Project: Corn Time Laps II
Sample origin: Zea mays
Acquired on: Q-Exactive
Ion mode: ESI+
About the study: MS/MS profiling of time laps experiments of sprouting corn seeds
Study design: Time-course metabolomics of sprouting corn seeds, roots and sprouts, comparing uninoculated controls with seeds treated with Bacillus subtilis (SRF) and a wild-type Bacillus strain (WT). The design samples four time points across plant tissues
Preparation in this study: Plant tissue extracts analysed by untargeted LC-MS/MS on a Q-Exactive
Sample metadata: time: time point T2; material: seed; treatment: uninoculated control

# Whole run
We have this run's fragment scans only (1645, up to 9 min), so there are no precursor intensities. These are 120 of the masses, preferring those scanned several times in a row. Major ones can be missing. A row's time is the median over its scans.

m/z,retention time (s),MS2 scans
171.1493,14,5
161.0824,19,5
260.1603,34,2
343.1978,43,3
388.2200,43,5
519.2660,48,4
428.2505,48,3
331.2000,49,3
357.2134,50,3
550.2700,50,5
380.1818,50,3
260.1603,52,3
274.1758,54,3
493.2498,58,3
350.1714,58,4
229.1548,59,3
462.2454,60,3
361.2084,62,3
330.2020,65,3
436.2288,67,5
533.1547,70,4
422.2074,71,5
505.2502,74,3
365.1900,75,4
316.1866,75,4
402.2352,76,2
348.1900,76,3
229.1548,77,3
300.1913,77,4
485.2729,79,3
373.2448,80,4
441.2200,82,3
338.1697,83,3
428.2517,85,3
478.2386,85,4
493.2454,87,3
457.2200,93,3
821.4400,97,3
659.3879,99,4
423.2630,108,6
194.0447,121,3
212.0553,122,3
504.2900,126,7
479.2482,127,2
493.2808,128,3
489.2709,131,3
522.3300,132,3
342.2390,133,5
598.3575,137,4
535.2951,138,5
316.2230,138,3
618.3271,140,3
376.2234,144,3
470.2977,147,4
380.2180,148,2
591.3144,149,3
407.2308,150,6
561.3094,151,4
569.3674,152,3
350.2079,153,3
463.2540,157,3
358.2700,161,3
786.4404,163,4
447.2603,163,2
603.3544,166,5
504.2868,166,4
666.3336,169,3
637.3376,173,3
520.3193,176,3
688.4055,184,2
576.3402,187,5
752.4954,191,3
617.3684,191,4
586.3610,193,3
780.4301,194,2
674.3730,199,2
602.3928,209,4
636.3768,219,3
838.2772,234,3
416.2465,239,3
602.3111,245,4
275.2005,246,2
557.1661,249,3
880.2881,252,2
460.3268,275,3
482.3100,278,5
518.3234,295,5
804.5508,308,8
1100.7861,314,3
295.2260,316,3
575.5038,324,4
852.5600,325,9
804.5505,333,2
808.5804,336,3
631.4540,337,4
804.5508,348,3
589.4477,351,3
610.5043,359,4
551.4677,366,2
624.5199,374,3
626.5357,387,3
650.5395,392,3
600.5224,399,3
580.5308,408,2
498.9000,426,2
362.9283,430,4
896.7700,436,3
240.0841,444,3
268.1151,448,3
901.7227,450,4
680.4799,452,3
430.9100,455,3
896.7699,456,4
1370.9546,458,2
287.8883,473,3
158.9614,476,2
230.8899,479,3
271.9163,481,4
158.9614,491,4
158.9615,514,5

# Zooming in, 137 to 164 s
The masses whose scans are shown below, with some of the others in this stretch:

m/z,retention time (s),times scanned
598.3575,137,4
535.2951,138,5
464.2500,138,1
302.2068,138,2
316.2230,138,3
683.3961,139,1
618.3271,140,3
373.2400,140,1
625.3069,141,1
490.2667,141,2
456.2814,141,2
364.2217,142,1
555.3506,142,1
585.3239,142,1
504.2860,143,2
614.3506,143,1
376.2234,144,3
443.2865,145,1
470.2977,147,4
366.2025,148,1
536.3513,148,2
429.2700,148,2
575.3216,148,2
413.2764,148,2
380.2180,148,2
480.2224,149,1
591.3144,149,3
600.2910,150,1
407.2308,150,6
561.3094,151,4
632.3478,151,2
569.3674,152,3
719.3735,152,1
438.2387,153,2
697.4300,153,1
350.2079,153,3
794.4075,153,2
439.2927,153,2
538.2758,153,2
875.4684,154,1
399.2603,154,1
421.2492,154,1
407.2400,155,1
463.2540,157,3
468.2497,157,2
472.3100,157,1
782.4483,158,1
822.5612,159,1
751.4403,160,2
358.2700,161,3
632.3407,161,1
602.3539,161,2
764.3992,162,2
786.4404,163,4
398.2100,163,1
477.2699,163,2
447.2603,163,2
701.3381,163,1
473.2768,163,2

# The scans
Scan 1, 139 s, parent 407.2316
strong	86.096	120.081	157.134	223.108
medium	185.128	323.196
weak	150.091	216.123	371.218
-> Likely formula C20H30N4O5 ([M+H]+, ion C20H31N4O5+). Confidence 1.00.
Candidates for C20H30N4O5 [M+H]+, with the chance of each: CC(C)CC(NC(=O)C(C)N)C(=O)NC(Cc1ccccc1)C(=O)NCC(=O)O (in silico) 0.12; not listed 0.88
Assigned peaks: 323.196 = C17H27N2O4+; 223.108 = C11H15N2O3+; 185.128 = C9H17N2O2+; 157.134 = C8H17N2O+; 150.091 = C9H12NO+; 120.081 = C8H10N+; 86.096 = C5H12N+

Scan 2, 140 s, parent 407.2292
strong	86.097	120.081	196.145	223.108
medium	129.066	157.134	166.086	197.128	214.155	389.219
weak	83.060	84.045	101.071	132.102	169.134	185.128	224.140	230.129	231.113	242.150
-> Likely formula C20H30N4O5 ([M+H]+, ion C20H31N4O5+). Confidence 1.00. Class: Polypeptides.
Candidates for C20H30N4O5 [M+H]+, with the chance of each: Gln-Leu-Phe, CC(C)CC(NC(=O)C(N)CCC(N)=O)C(=O)NC(Cc1ccccc1)C(=O)O 0.43; Gln-Ile-Phe, CCC(C)C(NC(=O)C(N)CCC(N)=O)C(=O)NC(Cc1ccccc1)C(=O)O 0.12; not listed 0.45
Assigned peaks: 389.219 = C20H29N4O4+; 242.150 = C11H20N3O3+; 231.113 = C13H15N2O2+; 230.129 = C13H16N3O+; 224.140 = C11H18N3O2+; 223.108 = C11H15N2O3+; 214.155 = C10H20N3O2+; 197.128 = C10H17N2O2+; 196.145 = C10H18N3O+; 185.128 = C9H17N2O2+; 169.134 = C9H17N2O+; 166.086 = C9H12NO2+; 157.134 = C8H17N2O+; 132.102 = C6H14NO2+; 129.066 = C5H9N2O2+; 120.081 = C8H10N+; 86.097 = C5H12N+; 84.045 = C4H6NO+; 83.060 = C4H7N2+

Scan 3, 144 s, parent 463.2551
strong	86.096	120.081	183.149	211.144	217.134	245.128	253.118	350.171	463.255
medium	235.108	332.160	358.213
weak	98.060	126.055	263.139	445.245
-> Likely formula C23H34N4O6 ([M+H]+, ion C23H35N4O6+). Confidence 0.99. Class: Polypeptides.
Candidates for C23H34N4O6 [M+H]+, with the chance of each: CC(C)CC(N)C(=O)N1CCCC1C(=O)NC(Cc1ccccc1)C(=O)NC(CO)C(=O)O (in silico) 0.15; CCC(C)C(N)C(=O)N1CCCC1C(=O)NC(Cc1ccccc1)C(=O)NC(CO)C(=O)O (in silico) 0.07; not listed 0.78
Assigned peaks: 463.255 = C23H35N4O6+ (precursor); 445.245 = C23H33N4O5+; 358.213 = C20H28N3O3+; 350.171 = C17H24N3O5+; 332.160 = C17H22N3O4+; 253.118 = C12H17N2O4+; 245.128 = C14H17N2O2+; 235.108 = C12H15N2O3+; 217.134 = C13H17N2O+; 211.144 = C11H19N2O2+; 183.149 = C10H19N2O+; 126.055 = C6H8NO2+; 120.081 = C8H10N+; 98.060 = C5H8NO+; 86.096 = C5H12N+

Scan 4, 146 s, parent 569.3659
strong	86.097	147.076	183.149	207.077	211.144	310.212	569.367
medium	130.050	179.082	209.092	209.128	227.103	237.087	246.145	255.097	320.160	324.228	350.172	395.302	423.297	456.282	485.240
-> Likely formula C27H48N6O7 ([M+H]+, ion C27H49N6O7+). Confidence 1.00. Class: Polypeptides.
Assigned peaks: 569.367 = C27H49N6O7+ (precursor); 456.282 = C21H38N5O6+; 423.297 = C22H39N4O4+; 350.172 = C17H24N3O5+; 324.228 = C17H30N3O3+; 320.160 = C16H22N3O4+; 310.212 = C16H28N3O3+; 255.097 = C11H15N2O5+; 246.145 = C10H20N3O4+; 211.144 = C11H19N2O2+; 209.128 = C11H17N2O2+; 209.092 = C10H13N2O3+; 207.077 = C10H11N2O3+; 183.149 = C10H19N2O+; 179.082 = C9H11N2O2+; 147.076 = C5H11N2O3+; 130.050 = C5H8NO3+; 86.097 = C5H12N+

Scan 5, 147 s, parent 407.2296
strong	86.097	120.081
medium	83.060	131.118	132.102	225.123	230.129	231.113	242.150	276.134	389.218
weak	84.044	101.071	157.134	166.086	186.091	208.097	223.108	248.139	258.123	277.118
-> Tentatively Leu-Gln-Phe, CC(C)CC(N)C(=O)NC(CCC(N)=O)C(=O)NC(Cc1ccccc1)C(=O)O or a related isomer (C20H30N4O5, [M+H]+). Confidence 0.52.
Candidates for C20H30N4O5 [M+H]+, with the chance of each: Leu-Gln-Phe, CC(C)CC(N)C(=O)NC(CCC(N)=O)C(=O)NC(Cc1ccccc1)C(=O)O 0.38; Ile-Gln-Phe, CCC(C)C(N)C(=O)NC(CCC(N)=O)C(=O)NC(Cc1ccccc1)C(=O)O 0.04; not listed 0.58
Assigned peaks: 389.218 = C20H29N4O4+; 277.118 = C14H17N2O4+; 276.134 = C14H18N3O3+; 258.123 = C14H16N3O2+; 248.139 = C13H18N3O2+; 242.150 = C11H20N3O3+; 231.113 = C13H15N2O2+; 230.129 = C13H16N3O+; 225.123 = C11H17N2O3+; 223.108 = C11H15N2O3+; 208.097 = C11H14NO3+; 186.091 = C12H12NO+; 166.086 = C9H12NO2+; 157.134 = C8H17N2O+; 132.102 = C6H14NO2+; 131.118 = C6H15N2O+; 120.081 = C8H10N+; 86.097 = C5H12N+; 84.044 = C4H6NO+; 83.060 = C4H7N2+

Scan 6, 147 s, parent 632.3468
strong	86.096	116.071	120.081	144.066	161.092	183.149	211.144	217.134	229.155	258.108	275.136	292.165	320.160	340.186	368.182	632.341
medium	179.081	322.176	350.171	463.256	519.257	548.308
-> Fragments with one fitting formula: 161.092 C6H13N2O3+, 144.066 C6H10NO3+, 120.081 C8H10N+, 116.071 C5H10NO2+, 86.096 C5H12N+. Commonly read as 120.081 (phenylalanine immonium), 86.096 (leucine or isoleucine immonium), though other structures fit. Formula: undetermined. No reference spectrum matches.

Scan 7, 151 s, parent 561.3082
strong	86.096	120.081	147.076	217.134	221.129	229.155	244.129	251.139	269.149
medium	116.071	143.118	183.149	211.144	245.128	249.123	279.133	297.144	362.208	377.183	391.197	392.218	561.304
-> Fragments with one fitting formula: 147.076 C5H11N2O3+, 120.081 C8H10N+, 116.071 C5H10NO2+, 86.096 C5H12N+. Commonly read as 120.081 (phenylalanine immonium), 86.096 (leucine or isoleucine immonium), though other structures fit. Formula: undetermined. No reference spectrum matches.

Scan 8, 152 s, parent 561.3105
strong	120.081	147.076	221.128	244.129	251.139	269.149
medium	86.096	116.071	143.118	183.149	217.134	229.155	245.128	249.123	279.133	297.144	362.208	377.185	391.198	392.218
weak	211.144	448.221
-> Fragments with one fitting formula: 147.076 C5H11N2O3+, 143.118 C7H15N2O+, 120.081 C8H10N+, 116.071 C5H10NO2+, 86.096 C5H12N+. Commonly read as 120.081 (phenylalanine immonium), 86.096 (leucine or isoleucine immonium), though other structures fit. Ranked ion formulas (unconfirmed): C29H45N4O5S+ 0.08. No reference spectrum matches.

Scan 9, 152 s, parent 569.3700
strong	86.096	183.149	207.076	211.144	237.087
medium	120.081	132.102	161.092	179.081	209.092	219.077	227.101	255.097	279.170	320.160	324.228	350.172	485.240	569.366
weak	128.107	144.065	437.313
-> Fragments with one fitting formula: 161.092 C6H13N2O3+, 144.065 C6H10NO3+, 132.102 C6H14NO2+, 128.107 C7H14NO+, 120.081 C8H10N+, 86.096 C5H12N+. Commonly read as 120.081 (phenylalanine immonium), 86.096 (leucine or isoleucine immonium), though other structures fit. Formula: undetermined. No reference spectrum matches.

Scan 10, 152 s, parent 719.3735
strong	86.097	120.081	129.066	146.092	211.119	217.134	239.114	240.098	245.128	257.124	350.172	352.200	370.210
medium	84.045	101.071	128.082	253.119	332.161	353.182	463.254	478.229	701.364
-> Losses from the precursor: H2O to 701.364. Fragments with one fitting formula: 146.092 C5H12N3O2+, 129.066 C5H9N2O2+, 120.081 C8H10N+, 101.071 C4H9N2O+, 86.097 C5H12N+, 84.045 C4H6NO+. Commonly read as 120.081 (phenylalanine immonium), 86.097 (leucine or isoleucine immonium), 84.045 (glutamate or glutamine fragment), though other structures fit. Formula: undetermined. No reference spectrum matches.

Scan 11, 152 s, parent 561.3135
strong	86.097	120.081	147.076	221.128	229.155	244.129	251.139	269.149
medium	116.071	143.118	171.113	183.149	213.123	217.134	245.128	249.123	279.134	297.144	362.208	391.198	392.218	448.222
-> Fragments with one fitting formula: 147.076 C5H11N2O3+, 143.118 C7H15N2O+, 120.081 C8H10N+, 116.071 C5H10NO2+, 86.097 C5H12N+. Commonly read as 120.081 (phenylalanine immonium), 86.097 (leucine or isoleucine immonium), though other structures fit. Ranked ion formulas (unconfirmed): C25H45N4O10+ 0.09. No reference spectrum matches.

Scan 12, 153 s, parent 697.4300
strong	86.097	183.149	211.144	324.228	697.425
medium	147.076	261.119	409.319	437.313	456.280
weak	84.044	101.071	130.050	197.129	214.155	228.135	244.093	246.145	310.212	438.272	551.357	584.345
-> Fragments with one fitting formula: 147.076 C5H11N2O3+, 130.050 C5H8NO3+, 101.071 C4H9N2O+, 86.097 C5H12N+, 84.044 C4H6NO+. Commonly read as 86.097 (leucine or isoleucine immonium), though other structures fit. Formula: undetermined. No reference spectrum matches.

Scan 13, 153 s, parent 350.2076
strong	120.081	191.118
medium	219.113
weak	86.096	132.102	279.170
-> Likely formula C18H27N3O4 ([M+H]+, ion C18H28N3O4+). Confidence 0.99.
Candidates for C18H27N3O4 [M+H]+, with the chance of each: Ala-Phe-Leu, CC(C)CC(NC(=O)C(Cc1ccccc1)NC(=O)C(C)N)C(=O)O 0.16; Ala-Phe-Ile, CCC(C)C(NC(=O)C(Cc1ccccc1)NC(=O)C(C)N)C(=O)O 0.12; not listed 0.72
Assigned peaks: 279.170 = C15H23N2O3+; 219.113 = C12H15N2O2+; 191.118 = C11H15N2O+; 120.081 = C8H10N+; 86.096 = C5H12N+

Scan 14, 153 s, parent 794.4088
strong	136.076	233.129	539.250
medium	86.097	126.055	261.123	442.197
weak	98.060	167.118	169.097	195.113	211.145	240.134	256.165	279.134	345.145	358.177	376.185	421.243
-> Likely formula C40H55N7O10 ([M+H]+, ion C40H56N7O10+). Confidence 0.96. Class: Polypeptides.
Assigned peaks: 539.250 = C28H35N4O7+; 261.123 = C14H17N2O3+; 240.134 = C11H18N3O3+; 233.129 = C13H17N2O2+; 195.113 = C10H15N2O2+; 167.118 = C9H15N2O+; 136.076 = C8H10NO+; 126.055 = C6H8NO2+; 98.060 = C5H8NO+; 86.097 = C5H12N+

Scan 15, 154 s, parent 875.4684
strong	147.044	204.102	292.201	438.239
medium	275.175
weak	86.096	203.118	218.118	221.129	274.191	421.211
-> Best ion formula, uncertain: C50H63N6O8+. Confidence 0.67.
Assigned peaks: 438.239 = C25H32N3O4+; 292.201 = C16H26N3O2+; 275.175 = C16H23N2O2+; 274.191 = C16H24N3O+; 221.129 = C12H17N2O2+; 204.102 = C12H14NO2+; 203.118 = C12H15N2O+; 147.044 = C9H7O2+

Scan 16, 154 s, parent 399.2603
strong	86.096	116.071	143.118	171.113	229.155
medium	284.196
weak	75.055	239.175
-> Tentatively Ile-Gly-Leu-Pro, CCC(C)C(N)C(=O)NCC(=O)NC(CC(C)C)C(=O)N1CCCC1C(=O)O or a related isomer (C19H34N4O5, [M+H]+). Confidence 0.52.
Assigned peaks: 284.196 = C14H26N3O3+; 239.175 = C13H23N2O2+; 229.155 = C11H21N2O3+; 171.113 = C8H15N2O2+; 143.118 = C7H15N2O+; 116.071 = C5H10NO2+; 86.096 = C5H12N+; 75.055 = C2H7N2O+

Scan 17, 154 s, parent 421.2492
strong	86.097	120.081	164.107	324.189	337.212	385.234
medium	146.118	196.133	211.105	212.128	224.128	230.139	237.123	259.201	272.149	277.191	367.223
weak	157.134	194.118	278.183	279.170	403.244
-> Fragments with one fitting formula: 164.107 C10H14NO+, 157.134 C8H17N2O+, 146.118 C7H16NO2+, 120.081 C8H10N+, 86.097 C5H12N+. Commonly read as 120.081 (phenylalanine immonium), 86.097 (leucine or isoleucine immonium), though other structures fit. Formula: undetermined. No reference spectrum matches.

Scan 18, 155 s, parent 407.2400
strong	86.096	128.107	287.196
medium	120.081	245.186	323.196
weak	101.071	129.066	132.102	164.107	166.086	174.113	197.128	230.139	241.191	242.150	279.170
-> Fragments with one fitting formula: 164.107 C10H14NO+, 120.081 C8H10N+, 86.096 C5H12N+. Commonly read as 120.081 (phenylalanine immonium), 86.096 (leucine or isoleucine immonium), though other structures fit. Formula: undetermined. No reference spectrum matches.

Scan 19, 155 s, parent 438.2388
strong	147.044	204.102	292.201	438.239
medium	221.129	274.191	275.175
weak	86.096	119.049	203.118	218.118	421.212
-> [M+H]+ of C25H31N3O4. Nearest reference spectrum Dicoumaroyl Spermidine, O=C(C=Cc1ccc(O)cc1)NCCCCNCCCNC(=O)C=Cc1ccc(O)cc1; the fit is partial, so an isomer is as likely.
Assigned peaks: 438.239 = C25H32N3O4+ (precursor); 421.212 = C25H29N2O4+; 292.201 = C16H26N3O2+; 275.175 = C16H23N2O2+; 274.191 = C16H24N3O+; 221.129 = C12H17N2O2+; 204.102 = C12H14NO2+; 203.118 = C12H15N2O+; 147.044 = C9H7O2+; 119.049 = C8H7O+

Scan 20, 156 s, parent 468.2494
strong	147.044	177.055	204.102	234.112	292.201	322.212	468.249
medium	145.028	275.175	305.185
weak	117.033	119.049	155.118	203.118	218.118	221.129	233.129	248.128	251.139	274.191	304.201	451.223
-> Likely formula C26H33N3O5 ([M+H]+, ion C26H34N3O5+). Confidence 0.96.
Candidates for C26H33N3O5 [M+H]+, with the chance of each: COc1cc(C=CC(=O)N(CCCCN)CCCNC(=O)C=Cc2ccc(O)cc2)ccc1O 0.18; COc1cc(C=CC(=O)NCCCN(CCCCN)C(=O)C=Cc2ccc(O)cc2)ccc1O 0.10; COc1cc(C=CC(=O)NCCCCNCCCNC(=O)C=Cc2ccc(O)cc2)ccc1O 0.04; COc1cc(C=CC(=O)NCCCNCCCCNC(=O)C=Cc2ccc(O)cc2)ccc1O 0.04; not listed 0.64
Assigned peaks: 468.249 = C26H34N3O5+ (precursor); 451.223 = C26H31N2O5+; 322.212 = C17H28N3O3+; 305.185 = C17H25N2O3+; 304.201 = C17H26N3O2+; 292.201 = C16H26N3O2+; 275.175 = C16H23N2O2+; 274.191 = C16H24N3O+; 251.139 = C13H19N2O3+; 234.112 = C13H16NO3+; 233.129 = C13H17N2O2+; 221.129 = C12H17N2O2+; 218.118 = C13H16NO2+; 204.102 = C12H14NO2+; 203.118 = C12H15N2O+; 177.055 = C10H9O3+; 155.118 = C8H15N2O+; 147.044 = C9H7O2+; 145.028 = C9H5O2+

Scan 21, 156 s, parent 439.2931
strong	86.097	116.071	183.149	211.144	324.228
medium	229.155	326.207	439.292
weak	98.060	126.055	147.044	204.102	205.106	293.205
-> Likely formula C22H38N4O5 ([M+H]+, ion C22H39N4O5+). Confidence 1.00. Class: Polypeptides.
Candidates for C22H38N4O5 [M+H]+, with the chance of each: CC(C)CC(N)C(=O)N1CCCC1C(=O)NC(CC(C)C)C(=O)N1CCCC1C(=O)O (in silico) 0.07; CCC(C)C(N)C(=O)N1CCCC1C(=O)NC(CC(C)C)C(=O)N1CCCC1C(=O)O (in silico) 0.04; CCC(C)C(NC(=O)C1CCCN1C(=O)C(N)CC(C)C)C(=O)N1CCCC1C(=O)O (in silico) 0.03; not listed 0.86
Assigned peaks: 439.292 = C22H39N4O5+ (precursor); 326.207 = C16H28N3O4+; 324.228 = C17H30N3O3+; 229.155 = C11H21N2O3+; 211.144 = C11H19N2O2+; 204.102 = C12H14NO2+; 183.149 = C10H19N2O+; 147.044 = C9H7O2+; 126.055 = C6H8NO2+; 116.071 = C5H10NO2+; 98.060 = C5H8NO+; 86.097 = C5H12N+

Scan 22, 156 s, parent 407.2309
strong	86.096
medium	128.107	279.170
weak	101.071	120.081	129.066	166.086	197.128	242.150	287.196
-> Likely formula C20H30N4O5 ([M+H]+, ion C20H31N4O5+). Confidence 1.00. Class: Polypeptides.
Candidates for C20H30N4O5 [M+H]+, with the chance of each: CC(C)CC(NC(=O)C(C)NC(=O)CN)C(=O)NC(Cc1ccccc1)C(=O)O (in silico) 0.20; not listed 0.80
Assigned peaks: 287.196 = C14H27N2O4+; 279.170 = C15H23N2O3+; 242.150 = C11H20N3O3+; 197.128 = C10H17N2O2+; 166.086 = C9H12NO2+; 129.066 = C5H9N2O2+; 128.107 = C7H14NO+; 120.081 = C8H10N+; 101.071 = C4H9N2O+; 86.096 = C5H12N+

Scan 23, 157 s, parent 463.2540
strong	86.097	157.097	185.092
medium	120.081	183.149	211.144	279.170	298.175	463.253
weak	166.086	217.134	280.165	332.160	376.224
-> Likely formula C23H34N4O6 ([M+H]+, ion C23H35N4O6+). Confidence 0.98. Class: Polypeptides.
Candidates for C23H34N4O6 [M+H]+, with the chance of each: CC(C)CC(NC(=O)C1CCCN1C(=O)C(N)CO)C(=O)NC(Cc1ccccc1)C(=O)O (in silico) 0.16; not listed 0.84
Assigned peaks: 463.253 = C23H35N4O6+ (precursor); 376.224 = C20H30N3O4+; 332.160 = C17H22N3O4+; 298.175 = C14H24N3O4+; 280.165 = C14H22N3O3+; 279.170 = C15H23N2O3+; 217.134 = C13H17N2O+; 211.144 = C11H19N2O2+; 185.092 = C8H13N2O3+; 183.149 = C10H19N2O+; 166.086 = C9H12NO2+; 157.097 = C7H13N2O2+; 120.081 = C8H10N+; 86.097 = C5H12N+

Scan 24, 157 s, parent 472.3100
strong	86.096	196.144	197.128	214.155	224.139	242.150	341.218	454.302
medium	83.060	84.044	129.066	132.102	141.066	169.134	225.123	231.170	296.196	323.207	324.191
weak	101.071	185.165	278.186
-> Likely formula C22H41N5O6 ([M+H]+, ion C22H42N5O6+). Confidence 0.86. Class: Carboxylic acids and derivatives.
Assigned peaks: 454.302 = C22H40N5O5+; 341.218 = C16H29N4O4+; 324.191 = C16H26N3O4+; 323.207 = C16H27N4O3+; 296.196 = C15H26N3O3+; 278.186 = C15H24N3O2+; 242.150 = C11H20N3O3+; 231.170 = C11H23N2O3+; 225.123 = C11H17N2O3+; 224.139 = C11H18N3O2+; 214.155 = C10H20N3O2+; 197.128 = C10H17N2O2+; 196.144 = C10H18N3O+; 185.165 = C10H21N2O+; 169.134 = C9H17N2O+; 141.066 = C6H9N2O2+; 132.102 = C6H14NO2+; 129.066 = C5H9N2O2+; 101.071 = C4H9N2O+; 86.096 = C5H12N+; 84.044 = C4H6NO+; 83.060 = C4H7N2+

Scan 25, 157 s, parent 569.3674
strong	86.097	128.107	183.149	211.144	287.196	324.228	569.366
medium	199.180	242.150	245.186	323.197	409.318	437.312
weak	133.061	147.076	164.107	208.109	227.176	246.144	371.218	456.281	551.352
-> Likely formula C27H48N6O7 ([M+H]+, ion C27H49N6O7+). Confidence 0.99. Class: Polypeptides.
Assigned peaks: 569.366 = C27H49N6O7+ (precursor); 456.281 = C21H38N5O6+; 437.312 = C23H41N4O4+; 371.218 = C18H31N2O6+; 324.228 = C17H30N3O3+; 323.197 = C17H27N2O4+; 287.196 = C14H27N2O4+; 246.144 = C10H20N3O4+; 245.186 = C12H25N2O3+; 242.150 = C11H20N3O3+; 227.176 = C12H23N2O2+; 211.144 = C11H19N2O2+; 208.109 = C10H14N3O2+; 199.180 = C11H23N2O+; 183.149 = C10H19N2O+; 164.107 = C10H14NO+; 147.076 = C5H11N2O3+; 133.061 = C4H9N2O3+; 128.107 = C7H14NO+; 86.097 = C5H12N+

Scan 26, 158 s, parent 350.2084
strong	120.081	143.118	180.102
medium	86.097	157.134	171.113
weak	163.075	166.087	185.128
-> Likely formula C18H27N3O4 ([M+H]+, ion C18H28N3O4+). Confidence 1.00.
Assigned peaks: 185.128 = C9H17N2O2+; 180.102 = C10H14NO2+; 171.113 = C8H15N2O2+; 166.087 = C9H12NO2+; 163.075 = C10H11O2+; 157.134 = C8H17N2O+; 143.118 = C7H15N2O+; 120.081 = C8H10N+; 86.097 = C5H12N+

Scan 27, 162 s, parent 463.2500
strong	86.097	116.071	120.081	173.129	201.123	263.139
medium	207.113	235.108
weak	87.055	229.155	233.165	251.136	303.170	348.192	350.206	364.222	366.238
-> Fragments with one fitting formula: 120.081 C8H10N+, 116.071 C5H10NO2+, 86.097 C5H12N+. Commonly read as 120.081 (phenylalanine immonium), 86.097 (leucine or isoleucine immonium), though other structures fit. Formula: undetermined. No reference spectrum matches.

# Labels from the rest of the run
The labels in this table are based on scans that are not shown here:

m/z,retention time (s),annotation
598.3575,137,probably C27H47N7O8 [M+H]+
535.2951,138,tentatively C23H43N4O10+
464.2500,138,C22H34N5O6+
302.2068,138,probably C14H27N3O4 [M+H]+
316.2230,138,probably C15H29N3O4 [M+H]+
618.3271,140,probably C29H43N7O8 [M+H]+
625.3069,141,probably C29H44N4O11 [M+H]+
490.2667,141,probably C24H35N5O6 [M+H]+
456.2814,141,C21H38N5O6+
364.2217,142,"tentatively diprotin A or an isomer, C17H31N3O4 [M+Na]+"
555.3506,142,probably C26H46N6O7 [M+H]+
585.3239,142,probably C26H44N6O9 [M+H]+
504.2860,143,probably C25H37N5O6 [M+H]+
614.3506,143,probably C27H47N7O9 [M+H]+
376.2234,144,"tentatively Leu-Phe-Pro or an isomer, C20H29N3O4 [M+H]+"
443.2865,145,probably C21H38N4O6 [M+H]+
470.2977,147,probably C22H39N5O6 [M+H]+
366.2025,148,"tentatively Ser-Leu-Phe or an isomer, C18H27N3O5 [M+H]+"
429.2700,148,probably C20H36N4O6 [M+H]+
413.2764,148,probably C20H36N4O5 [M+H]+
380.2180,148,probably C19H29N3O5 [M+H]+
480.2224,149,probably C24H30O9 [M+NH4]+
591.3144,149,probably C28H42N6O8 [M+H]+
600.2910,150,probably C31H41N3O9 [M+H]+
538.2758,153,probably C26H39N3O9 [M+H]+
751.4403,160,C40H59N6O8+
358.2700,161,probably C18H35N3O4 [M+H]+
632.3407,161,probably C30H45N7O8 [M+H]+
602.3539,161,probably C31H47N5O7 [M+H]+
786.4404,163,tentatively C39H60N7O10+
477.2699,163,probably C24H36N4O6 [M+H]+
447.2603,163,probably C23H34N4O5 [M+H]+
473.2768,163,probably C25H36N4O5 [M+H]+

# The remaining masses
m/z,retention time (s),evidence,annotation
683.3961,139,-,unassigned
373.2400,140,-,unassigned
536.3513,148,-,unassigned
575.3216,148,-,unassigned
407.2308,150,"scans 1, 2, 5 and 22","tentatively Leu-Gln-Phe or an isomer, C20H30N4O5 [M+H]+"
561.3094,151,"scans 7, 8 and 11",unassigned
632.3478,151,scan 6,unassigned
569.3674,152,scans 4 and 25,probably C27H48N6O7 [M+H]+
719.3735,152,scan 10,unassigned
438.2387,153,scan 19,"tentatively Dicoumaroyl Spermidine or an isomer, C25H31N3O4 [M+H]+"
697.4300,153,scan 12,unassigned
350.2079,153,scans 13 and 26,probably C18H27N3O4 [M+H]+
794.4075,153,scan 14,probably C40H55N7O10 [M+H]+
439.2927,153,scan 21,probably C22H38N4O5 [M+H]+
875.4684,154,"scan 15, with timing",probably [2M+H]+ of the molecule that gives 438.2387 (tentatively Dicoumaroyl Spermidine or an isomer)
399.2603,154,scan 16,"tentatively Ile-Gly-Leu-Pro or an isomer, C19H34N4O5 [M+H]+"
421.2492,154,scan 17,unassigned
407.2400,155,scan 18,unassigned
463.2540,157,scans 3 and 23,probably C23H34N4O6 [M+H]+
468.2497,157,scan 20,probably C26H33N3O5 [M+H]+
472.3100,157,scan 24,probably C22H41N5O6 [M+H]+
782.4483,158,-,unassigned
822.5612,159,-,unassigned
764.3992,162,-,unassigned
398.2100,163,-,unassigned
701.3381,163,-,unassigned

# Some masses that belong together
- At 153 s, 2 masses probably come from one molecule, tentatively Dicoumaroyl Spermidine or an isomer (C25H31N3O4): 438.2387 [M+H]+ and 875.4684 [2M+H]+.